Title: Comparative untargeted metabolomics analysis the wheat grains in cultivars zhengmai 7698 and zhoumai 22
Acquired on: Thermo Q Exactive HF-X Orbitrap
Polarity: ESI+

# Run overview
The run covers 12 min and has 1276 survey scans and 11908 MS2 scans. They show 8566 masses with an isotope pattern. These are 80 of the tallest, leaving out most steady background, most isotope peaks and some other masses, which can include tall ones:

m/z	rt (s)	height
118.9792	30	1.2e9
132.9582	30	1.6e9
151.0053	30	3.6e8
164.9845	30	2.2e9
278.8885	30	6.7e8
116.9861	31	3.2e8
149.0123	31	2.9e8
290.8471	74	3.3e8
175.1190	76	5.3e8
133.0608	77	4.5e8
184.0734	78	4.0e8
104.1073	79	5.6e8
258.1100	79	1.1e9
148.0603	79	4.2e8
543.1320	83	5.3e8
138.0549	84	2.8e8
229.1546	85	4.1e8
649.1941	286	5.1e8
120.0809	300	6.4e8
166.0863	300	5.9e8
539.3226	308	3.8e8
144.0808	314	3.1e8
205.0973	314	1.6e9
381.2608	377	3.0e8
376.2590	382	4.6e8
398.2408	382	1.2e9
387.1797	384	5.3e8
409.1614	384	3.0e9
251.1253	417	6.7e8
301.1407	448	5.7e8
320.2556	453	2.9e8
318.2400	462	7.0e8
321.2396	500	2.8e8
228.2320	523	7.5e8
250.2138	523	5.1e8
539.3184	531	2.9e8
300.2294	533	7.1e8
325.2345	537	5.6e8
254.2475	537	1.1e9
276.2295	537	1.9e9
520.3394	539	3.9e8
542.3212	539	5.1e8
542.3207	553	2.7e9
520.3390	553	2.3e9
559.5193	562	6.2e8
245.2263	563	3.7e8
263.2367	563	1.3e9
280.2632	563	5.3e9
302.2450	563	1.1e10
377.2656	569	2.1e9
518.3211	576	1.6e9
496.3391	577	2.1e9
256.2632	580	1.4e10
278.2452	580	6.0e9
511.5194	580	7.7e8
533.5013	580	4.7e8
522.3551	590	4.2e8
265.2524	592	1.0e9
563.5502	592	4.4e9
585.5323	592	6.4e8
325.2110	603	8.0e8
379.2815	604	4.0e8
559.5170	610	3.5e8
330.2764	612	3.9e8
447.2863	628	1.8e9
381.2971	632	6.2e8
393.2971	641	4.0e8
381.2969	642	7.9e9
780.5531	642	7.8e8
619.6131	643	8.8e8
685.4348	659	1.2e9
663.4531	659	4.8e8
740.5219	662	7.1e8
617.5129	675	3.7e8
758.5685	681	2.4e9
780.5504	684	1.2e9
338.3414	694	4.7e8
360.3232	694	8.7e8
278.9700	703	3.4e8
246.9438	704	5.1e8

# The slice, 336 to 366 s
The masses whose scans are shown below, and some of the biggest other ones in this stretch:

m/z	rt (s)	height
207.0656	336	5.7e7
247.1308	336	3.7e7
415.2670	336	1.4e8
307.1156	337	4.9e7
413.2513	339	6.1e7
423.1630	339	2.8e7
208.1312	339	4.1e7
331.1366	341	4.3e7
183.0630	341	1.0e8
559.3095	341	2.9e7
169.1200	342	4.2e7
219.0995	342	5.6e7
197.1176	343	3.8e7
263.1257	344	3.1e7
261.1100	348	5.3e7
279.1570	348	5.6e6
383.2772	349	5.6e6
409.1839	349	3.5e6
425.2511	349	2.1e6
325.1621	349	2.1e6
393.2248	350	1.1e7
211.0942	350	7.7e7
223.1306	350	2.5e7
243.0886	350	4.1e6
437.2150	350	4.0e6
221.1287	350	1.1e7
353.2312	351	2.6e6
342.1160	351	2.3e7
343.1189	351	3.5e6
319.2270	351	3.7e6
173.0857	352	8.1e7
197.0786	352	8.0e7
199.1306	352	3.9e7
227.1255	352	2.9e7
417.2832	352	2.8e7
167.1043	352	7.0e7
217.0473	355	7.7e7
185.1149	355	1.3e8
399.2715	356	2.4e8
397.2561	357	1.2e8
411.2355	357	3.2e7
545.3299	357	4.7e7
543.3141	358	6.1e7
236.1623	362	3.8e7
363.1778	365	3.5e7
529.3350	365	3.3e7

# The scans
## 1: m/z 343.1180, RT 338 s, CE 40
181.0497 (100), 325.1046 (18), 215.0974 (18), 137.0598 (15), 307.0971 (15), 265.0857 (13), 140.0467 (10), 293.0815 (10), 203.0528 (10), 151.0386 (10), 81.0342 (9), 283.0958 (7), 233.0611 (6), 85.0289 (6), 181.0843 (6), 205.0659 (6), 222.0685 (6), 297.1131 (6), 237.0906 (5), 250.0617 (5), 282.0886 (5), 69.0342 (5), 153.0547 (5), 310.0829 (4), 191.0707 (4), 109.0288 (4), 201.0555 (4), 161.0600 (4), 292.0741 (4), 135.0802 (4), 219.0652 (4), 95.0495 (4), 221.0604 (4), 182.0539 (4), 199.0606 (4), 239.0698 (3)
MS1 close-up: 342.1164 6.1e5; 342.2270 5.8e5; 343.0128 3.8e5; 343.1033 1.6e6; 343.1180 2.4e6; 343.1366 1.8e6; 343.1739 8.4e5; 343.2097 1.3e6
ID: Likely formula C19H18O6 ([M+H]+, ion C19H19O6+). Estimated probability 0.74. The spectrum may be mixed.
Annotated peaks: 69.0342 C4H5O+; 81.0342 C5H5O+; 85.0289 C4H5O2+; 109.0288 C6H5O2+; 137.0598 C8H9O2+; 140.0467 C7H8O3+•; 151.0386 C8H7O3+ (loss of C11H12O3); 153.0547 C8H9O3+ (loss of C11H10O3); 181.0497 C9H9O4+ (loss of C10H10O2); 191.0707 C11H11O3+ (loss of C8H8O3); 205.0659 C15H9O+ (loss of C4H10O5); 233.0611 C16H9O2+; 237.0906 C16H13O2+ (loss of C3H6O4); 265.0857 C17H13O3+ (loss of C2H6O3); 293.0815 C18H13O4+; 297.1131 C18H17O4+ (loss of CH2O2); 307.0971 C19H15O4+ (loss of 2 H2O)

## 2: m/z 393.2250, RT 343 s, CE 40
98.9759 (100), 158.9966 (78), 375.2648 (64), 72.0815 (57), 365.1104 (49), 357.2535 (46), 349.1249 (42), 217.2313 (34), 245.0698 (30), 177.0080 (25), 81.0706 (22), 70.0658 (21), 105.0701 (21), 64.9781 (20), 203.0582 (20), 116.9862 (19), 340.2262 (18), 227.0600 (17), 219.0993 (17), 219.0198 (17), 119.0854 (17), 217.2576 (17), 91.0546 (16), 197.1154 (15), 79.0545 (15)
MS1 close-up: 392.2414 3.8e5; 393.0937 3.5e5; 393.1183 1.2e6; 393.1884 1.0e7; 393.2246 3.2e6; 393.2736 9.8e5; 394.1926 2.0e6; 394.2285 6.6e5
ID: Fragments with one fitting formula: 119.0854 C9H11+, 105.0701 C8H9+, 91.0546 C7H7+, 81.0706 C6H9+, 79.0545 C6H7+, 72.0815 C4H10N+, 70.0658 C4H8N+. Possible markers: 91.0546 (benzyl or tropylium), 70.0658 (proline immonium). The spectrum may be mixed.

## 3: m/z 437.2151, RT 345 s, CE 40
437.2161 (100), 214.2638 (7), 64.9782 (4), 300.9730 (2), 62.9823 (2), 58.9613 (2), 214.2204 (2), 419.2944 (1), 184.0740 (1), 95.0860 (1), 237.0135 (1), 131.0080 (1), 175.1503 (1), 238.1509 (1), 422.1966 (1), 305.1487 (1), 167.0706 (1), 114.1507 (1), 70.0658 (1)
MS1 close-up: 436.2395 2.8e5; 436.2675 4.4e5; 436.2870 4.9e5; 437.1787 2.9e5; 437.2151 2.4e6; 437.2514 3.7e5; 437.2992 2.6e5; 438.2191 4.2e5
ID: Fragments with one fitting formula: 95.0860 C7H11+, 70.0658 C4H8N+. Possible markers: 70.0658 (proline immonium).

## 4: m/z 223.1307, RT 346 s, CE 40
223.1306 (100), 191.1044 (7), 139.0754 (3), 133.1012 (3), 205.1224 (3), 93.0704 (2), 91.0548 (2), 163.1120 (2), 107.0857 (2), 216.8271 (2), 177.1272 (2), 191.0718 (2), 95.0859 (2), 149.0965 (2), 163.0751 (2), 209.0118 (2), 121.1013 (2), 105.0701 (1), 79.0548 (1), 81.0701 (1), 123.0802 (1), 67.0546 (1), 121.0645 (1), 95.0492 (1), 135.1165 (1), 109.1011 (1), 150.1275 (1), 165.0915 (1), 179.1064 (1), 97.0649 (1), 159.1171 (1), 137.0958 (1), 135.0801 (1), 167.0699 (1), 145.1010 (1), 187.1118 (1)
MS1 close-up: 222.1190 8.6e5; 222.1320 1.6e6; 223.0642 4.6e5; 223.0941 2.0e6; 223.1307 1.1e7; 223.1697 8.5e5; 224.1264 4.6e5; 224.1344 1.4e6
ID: Likely formula C11H20O3 ([M+Na]+, ion C11H20NaO3+). Estimated probability 0.86.
Annotated peaks: 67.0546 C5H7+ (loss of C6H13NaO3); 79.0548 C6H7+; 81.0701 C6H9+ (loss of C5H11NaO3); 91.0548 C7H7+; 93.0704 C7H9+; 95.0492 C6H7O+; 95.0859 C7H11+ (loss of C4H9NaO3); 97.0649 C6H9O+ (loss of C5H11NaO2); 105.0701 C8H9+; 107.0857 C8H11+; 109.1011 C8H13+ (loss of C3H7NaO3); 121.0645 C8H9O+; 121.1013 C9H13+; 123.0802 C8H11O+; 133.1012 C10H13+; 135.0801 C9H11O+; 135.1165 C10H15+; 137.0958 C9H13O+; 139.0754 C8H11O2+; 145.1010 C11H13+; 149.0965 C10H13O+; 163.1120 C11H15O+; 191.1044 C10H16NaO2+ (loss of CH4O); 223.1306 C11H20NaO3+ precursor

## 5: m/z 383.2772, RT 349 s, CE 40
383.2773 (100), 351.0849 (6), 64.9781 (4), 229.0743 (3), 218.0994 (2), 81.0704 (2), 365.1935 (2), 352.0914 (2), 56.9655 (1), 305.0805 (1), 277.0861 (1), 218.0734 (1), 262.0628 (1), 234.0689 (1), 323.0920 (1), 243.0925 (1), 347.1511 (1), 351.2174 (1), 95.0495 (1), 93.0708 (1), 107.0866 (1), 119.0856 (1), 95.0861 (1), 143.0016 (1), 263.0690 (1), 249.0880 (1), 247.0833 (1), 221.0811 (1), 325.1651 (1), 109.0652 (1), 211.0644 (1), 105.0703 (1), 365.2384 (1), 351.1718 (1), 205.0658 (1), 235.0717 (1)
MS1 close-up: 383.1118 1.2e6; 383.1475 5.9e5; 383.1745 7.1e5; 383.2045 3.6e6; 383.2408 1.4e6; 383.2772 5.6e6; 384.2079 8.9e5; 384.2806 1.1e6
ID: Fragments with one fitting formula: 119.0856 C9H11+, 109.0652 C7H9O+, 107.0866 C8H11+, 105.0703 C8H9+, 95.0861 C7H11+, 95.0495 C6H7O+, 93.0708 C7H9+, 81.0704 C6H9+. The spectrum may be mixed.

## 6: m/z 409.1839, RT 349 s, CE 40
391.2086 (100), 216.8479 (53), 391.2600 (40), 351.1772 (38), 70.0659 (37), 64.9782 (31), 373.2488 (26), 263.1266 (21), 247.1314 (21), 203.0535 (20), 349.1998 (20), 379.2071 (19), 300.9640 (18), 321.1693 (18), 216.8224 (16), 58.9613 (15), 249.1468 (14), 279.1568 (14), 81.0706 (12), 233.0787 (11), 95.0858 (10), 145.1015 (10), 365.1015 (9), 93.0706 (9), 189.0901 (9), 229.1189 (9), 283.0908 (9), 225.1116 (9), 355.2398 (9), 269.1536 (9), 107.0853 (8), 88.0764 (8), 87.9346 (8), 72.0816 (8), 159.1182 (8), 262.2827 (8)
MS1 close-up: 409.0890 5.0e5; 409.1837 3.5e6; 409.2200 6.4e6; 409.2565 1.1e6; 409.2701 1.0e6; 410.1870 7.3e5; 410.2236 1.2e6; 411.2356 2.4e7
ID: Fragments with one fitting formula: 145.1015 C11H13+, 107.0853 C8H11+, 95.0858 C7H11+, 93.0706 C7H9+, 88.0764 C4H10NO+, 81.0706 C6H9+, 72.0816 C4H10N+, 70.0659 C4H8N+. Possible markers: 70.0659 (proline immonium). The spectrum may be mixed.

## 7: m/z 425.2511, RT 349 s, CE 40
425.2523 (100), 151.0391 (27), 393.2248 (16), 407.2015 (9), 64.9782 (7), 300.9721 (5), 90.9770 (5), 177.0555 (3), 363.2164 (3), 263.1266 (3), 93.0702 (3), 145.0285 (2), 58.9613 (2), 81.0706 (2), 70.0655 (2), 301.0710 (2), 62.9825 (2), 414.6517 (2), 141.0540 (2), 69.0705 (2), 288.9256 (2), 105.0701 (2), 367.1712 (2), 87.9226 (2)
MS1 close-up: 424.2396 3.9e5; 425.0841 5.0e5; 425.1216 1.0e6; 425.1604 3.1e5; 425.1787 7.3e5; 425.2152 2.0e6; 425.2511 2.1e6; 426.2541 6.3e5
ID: Neutral losses: CH4O to 393.2248. Fragments with one fitting formula: 105.0701 C8H9+, 93.0702 C7H9+, 81.0706 C6H9+, 70.0655 C4H8N+, 69.0705 C5H9+. The spectrum may be mixed.

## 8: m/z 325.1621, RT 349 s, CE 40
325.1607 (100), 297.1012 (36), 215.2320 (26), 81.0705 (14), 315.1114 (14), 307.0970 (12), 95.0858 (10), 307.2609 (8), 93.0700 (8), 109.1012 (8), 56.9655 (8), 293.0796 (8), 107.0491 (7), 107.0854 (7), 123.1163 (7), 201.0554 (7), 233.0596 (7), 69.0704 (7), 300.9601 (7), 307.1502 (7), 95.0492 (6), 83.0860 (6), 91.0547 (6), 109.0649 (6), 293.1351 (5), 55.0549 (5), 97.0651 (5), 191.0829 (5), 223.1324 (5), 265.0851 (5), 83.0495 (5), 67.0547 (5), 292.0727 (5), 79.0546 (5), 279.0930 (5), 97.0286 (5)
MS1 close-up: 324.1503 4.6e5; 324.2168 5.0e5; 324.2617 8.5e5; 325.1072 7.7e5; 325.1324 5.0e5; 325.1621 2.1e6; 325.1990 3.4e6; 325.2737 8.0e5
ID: Likely formula C15H26O6 ([M+Na]+, ion C15H26NaO6+). The spectrum may be mixed.

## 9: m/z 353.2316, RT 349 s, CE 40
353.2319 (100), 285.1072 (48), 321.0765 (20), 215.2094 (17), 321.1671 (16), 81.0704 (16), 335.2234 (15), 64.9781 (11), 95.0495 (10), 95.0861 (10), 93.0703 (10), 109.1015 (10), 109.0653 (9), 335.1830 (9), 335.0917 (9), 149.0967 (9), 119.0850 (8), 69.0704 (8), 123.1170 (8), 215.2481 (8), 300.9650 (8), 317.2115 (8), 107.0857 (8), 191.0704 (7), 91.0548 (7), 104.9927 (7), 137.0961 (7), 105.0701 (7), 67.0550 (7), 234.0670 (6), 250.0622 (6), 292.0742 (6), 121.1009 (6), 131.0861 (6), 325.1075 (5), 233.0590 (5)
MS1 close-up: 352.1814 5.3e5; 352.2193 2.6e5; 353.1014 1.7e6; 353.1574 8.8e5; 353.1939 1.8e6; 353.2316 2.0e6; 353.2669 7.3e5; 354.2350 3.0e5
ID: Best ion formula, uncertain: C20H33O5+. Estimated probability 0.78. The spectrum may be mixed.
Annotated peaks: 67.0550 C5H7+; 69.0704 C5H9+; 81.0704 C6H9+; 91.0548 C7H7+; 93.0703 C7H9+; 95.0495 C6H7O+; 95.0861 C7H11+; 105.0701 C8H9+; 107.0857 C8H11+; 109.0653 C7H9O+; 109.1015 C8H13+; 119.0850 C9H11+; 121.1009 C9H13+; 123.1170 C9H15+; 131.0861 C10H11+; 137.0961 C9H13O+; 149.0967 C10H13O+; 191.0704 C11H11O3+; 317.2115 C20H29O3+ (loss of 2 H2O); 335.2234 C20H31O4+ (loss of H2O); 353.2319 C20H33O5+ precursor

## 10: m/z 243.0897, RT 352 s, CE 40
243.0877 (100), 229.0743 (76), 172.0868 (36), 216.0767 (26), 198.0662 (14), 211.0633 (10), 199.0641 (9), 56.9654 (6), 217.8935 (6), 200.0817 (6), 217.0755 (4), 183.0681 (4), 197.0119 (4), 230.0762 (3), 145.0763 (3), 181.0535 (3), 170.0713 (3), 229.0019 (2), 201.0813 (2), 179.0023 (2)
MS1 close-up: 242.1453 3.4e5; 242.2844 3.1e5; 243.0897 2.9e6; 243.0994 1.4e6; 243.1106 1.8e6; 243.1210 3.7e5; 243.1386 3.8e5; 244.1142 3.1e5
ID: Not annotated. The spectrum may be mixed.

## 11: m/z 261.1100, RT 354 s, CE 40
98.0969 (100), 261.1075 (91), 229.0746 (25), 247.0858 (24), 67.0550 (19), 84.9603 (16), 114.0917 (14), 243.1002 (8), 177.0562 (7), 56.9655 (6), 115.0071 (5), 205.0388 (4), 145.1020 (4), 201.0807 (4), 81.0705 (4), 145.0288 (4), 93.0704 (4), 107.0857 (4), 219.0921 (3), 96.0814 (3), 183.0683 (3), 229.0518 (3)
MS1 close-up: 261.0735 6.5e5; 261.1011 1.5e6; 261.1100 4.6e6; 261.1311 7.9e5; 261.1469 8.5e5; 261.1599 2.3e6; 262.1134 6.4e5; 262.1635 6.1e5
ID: Fragments with one fitting formula: 114.0917 C6H12NO+, 98.0969 C6H12N+, 67.0550 C5H7+. The spectrum may be mixed.

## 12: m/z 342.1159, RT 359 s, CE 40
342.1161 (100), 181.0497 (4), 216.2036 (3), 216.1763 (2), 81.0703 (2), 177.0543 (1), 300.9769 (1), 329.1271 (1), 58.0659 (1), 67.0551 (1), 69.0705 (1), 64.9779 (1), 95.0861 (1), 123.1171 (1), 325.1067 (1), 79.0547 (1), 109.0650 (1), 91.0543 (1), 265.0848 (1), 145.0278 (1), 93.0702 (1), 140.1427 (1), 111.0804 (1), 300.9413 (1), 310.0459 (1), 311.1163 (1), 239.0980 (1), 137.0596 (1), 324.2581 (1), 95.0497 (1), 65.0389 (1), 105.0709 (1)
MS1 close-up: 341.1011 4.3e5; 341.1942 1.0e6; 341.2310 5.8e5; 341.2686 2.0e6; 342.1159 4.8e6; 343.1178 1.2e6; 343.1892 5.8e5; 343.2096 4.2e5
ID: Likely formula C13H21NO8 ([M+Na]+, ion C13H21NNaO8+). Another ion of the same compound would help confirm this. Estimated probability 0.84.
Annotated peaks: 58.0659 C3H8N+; 65.0389 C5H5+; 67.0551 C5H7+; 69.0705 C5H9+; 79.0547 C6H7+; 81.0703 C6H9+; 91.0543 C7H7+; 93.0702 C7H9+; 95.0497 C6H7O+; 95.0861 C7H11+; 105.0709 C8H9+; 109.0650 C7H9O+; 111.0804 C7H11O+; 123.1171 C9H15+; 137.0596 C8H9O2+; 177.0543 C10H9O3+; 181.0497 C9H9O4+; 342.1161 C13H21NNaO8+ precursor

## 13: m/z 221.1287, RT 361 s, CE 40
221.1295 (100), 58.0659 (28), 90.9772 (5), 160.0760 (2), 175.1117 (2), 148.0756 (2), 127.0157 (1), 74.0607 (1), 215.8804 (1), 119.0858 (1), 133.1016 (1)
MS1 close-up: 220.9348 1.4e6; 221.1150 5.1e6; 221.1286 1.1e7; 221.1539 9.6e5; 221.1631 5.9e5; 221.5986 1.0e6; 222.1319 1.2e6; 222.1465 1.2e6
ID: [M+H]+ of C12H16N2O2; best candidate, uncertain: O=c1cccc2n1CC1CC2CN(CO)C1. Estimated probability 0.50.
Possible structures for C12H16N2O2 [M+H]+ (probability): O=c1cccc2n1CC1CC2CN(CO)C1: 0.50; CN1CC2CC(C1)C(O)n1c2cccc1=O: 0.06; something else: 0.44
Annotated peaks: 58.0659 C3H8N+ (loss of C9H9NO2); 74.0607 C3H8NO+ (loss of C9H9NO); 148.0756 C9H10NO+ (loss of C3H7NO); 160.0760 C10H10NO+ (loss of C2H7NO); 221.1295 C12H17N2O2+ precursor

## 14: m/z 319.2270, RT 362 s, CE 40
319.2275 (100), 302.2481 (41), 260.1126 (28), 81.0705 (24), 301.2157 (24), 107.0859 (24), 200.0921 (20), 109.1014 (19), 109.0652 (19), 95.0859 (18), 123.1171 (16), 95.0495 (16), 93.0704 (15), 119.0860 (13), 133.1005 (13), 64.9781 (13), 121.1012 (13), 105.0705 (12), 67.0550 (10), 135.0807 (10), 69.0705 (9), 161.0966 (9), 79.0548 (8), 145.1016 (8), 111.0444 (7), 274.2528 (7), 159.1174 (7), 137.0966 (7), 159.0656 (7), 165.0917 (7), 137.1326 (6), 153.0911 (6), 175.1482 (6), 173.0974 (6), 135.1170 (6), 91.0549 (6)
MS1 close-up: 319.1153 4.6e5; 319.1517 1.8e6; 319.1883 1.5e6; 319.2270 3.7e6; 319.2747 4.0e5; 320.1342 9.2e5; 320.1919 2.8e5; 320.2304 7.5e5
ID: Ion formula C20H31O3+; adduct and structure open. Estimated probability 1.00. The spectrum may be mixed.
Annotated peaks: 67.0550 C5H7+; 69.0705 C5H9+; 79.0548 C6H7+; 81.0705 C6H9+; 91.0549 C7H7+; 93.0704 C7H9+; 95.0495 C6H7O+; 95.0859 C7H11+; 105.0705 C8H9+; 107.0859 C8H11+; 109.0652 C7H9O+; 109.1014 C8H13+; 111.0444 C6H7O2+; 119.0860 C9H11+; 121.1012 C9H13+ (loss of C11H18O3); 123.1171 C9H15+ (loss of C11H16O3); 135.0807 C9H11O+ (loss of C11H20O2); 135.1170 C10H15+ (loss of C10H16O3); 137.0966 C9H13O+ (loss of C11H18O2); 137.1326 C10H17+ (loss of C10H14O3); 145.1016 C11H13+ (loss of C9H18O3); 153.0911 C9H13O2+ (loss of C11H18O); 159.1174 C12H15+ (loss of C8H16O3); 161.0966 C11H13O+ (loss of C9H18O2); 165.0917 C10H13O2+ (loss of C10H18O); 173.0974 C12H13O+ (loss of C8H18O2); 175.1482 C13H19+ (loss of C7H12O3); 301.2157 C20H29O2+ (loss of H2O); 319.2275 C20H31O3+ precursor

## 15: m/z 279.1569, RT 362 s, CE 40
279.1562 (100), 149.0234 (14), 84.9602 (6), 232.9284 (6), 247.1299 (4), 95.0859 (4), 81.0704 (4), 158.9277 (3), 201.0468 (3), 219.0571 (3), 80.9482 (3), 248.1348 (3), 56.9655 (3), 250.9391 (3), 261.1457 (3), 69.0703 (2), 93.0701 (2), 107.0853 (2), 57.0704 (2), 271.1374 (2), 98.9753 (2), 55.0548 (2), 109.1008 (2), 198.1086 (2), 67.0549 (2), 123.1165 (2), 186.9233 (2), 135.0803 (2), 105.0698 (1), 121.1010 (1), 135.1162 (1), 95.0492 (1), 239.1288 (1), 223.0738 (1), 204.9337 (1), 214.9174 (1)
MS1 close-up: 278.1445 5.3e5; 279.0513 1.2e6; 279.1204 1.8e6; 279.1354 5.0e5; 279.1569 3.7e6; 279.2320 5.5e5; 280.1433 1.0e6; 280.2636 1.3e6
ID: Best ion formula, uncertain: C14H24NaO4+. The spectrum may be mixed.

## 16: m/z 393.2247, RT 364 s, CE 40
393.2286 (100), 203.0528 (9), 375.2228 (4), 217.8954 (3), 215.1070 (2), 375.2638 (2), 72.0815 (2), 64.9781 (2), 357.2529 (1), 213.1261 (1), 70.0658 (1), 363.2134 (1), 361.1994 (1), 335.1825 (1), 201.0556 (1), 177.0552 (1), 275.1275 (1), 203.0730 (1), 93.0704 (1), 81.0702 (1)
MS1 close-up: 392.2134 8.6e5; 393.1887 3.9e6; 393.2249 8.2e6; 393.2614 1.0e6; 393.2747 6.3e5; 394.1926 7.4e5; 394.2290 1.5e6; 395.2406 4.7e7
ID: Fragments with one fitting formula: 93.0704 C7H9+, 81.0702 C6H9+, 72.0815 C4H10N+, 70.0658 C4H8N+.

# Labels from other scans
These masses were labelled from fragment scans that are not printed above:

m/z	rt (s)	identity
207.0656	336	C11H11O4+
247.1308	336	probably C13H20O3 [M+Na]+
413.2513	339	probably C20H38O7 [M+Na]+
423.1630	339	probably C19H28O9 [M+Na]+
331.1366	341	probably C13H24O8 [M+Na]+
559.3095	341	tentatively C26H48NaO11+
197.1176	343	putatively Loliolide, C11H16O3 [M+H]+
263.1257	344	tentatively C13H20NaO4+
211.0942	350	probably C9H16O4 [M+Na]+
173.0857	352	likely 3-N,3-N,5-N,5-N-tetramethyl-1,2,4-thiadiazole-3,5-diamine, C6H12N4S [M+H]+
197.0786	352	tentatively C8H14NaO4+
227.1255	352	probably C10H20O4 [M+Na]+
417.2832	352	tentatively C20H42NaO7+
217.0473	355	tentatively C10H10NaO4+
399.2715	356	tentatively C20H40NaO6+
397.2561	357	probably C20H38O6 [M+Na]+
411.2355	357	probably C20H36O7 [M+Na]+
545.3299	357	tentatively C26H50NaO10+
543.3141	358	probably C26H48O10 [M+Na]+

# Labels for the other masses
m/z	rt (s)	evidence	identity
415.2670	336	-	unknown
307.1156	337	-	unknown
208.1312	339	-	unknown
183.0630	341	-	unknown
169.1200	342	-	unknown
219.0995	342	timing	probably [M+Na]+ of the molecule that gives 197.1176 (putatively Loliolide)
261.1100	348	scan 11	unknown
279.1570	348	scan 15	tentatively C14H24NaO4+ (the spectrum may be mixed)
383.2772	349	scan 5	unknown
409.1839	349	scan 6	unknown
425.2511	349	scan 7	unknown
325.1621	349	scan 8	probably C15H26O6 [M+Na]+ (the spectrum may be mixed)
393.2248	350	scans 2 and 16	unknown
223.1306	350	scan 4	probably C11H20O3 [M+Na]+
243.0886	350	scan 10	unknown
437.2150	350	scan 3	unknown
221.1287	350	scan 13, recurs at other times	tentatively O=c1cccc2n1CC1CC2CN(CO)C1, C12H16N2O2 [M+H]+ (perhaps background, or a peak's tail)
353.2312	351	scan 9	tentatively C20H33O5+ (the spectrum may be mixed)
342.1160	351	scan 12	probably C13H21NO8 [M+Na]+
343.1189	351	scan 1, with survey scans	probably an isotope peak of 342.1160, and not the ion that its scan alone suggests
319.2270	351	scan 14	C20H31O3+ (the spectrum may be mixed)
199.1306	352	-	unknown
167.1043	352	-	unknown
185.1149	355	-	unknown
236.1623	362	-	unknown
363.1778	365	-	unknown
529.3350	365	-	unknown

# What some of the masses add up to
- At 343 s, 2 masses probably come from one molecule, putatively Loliolide (C11H16O3): 197.1176 [M+H]+ and 219.0995 [M+Na]+.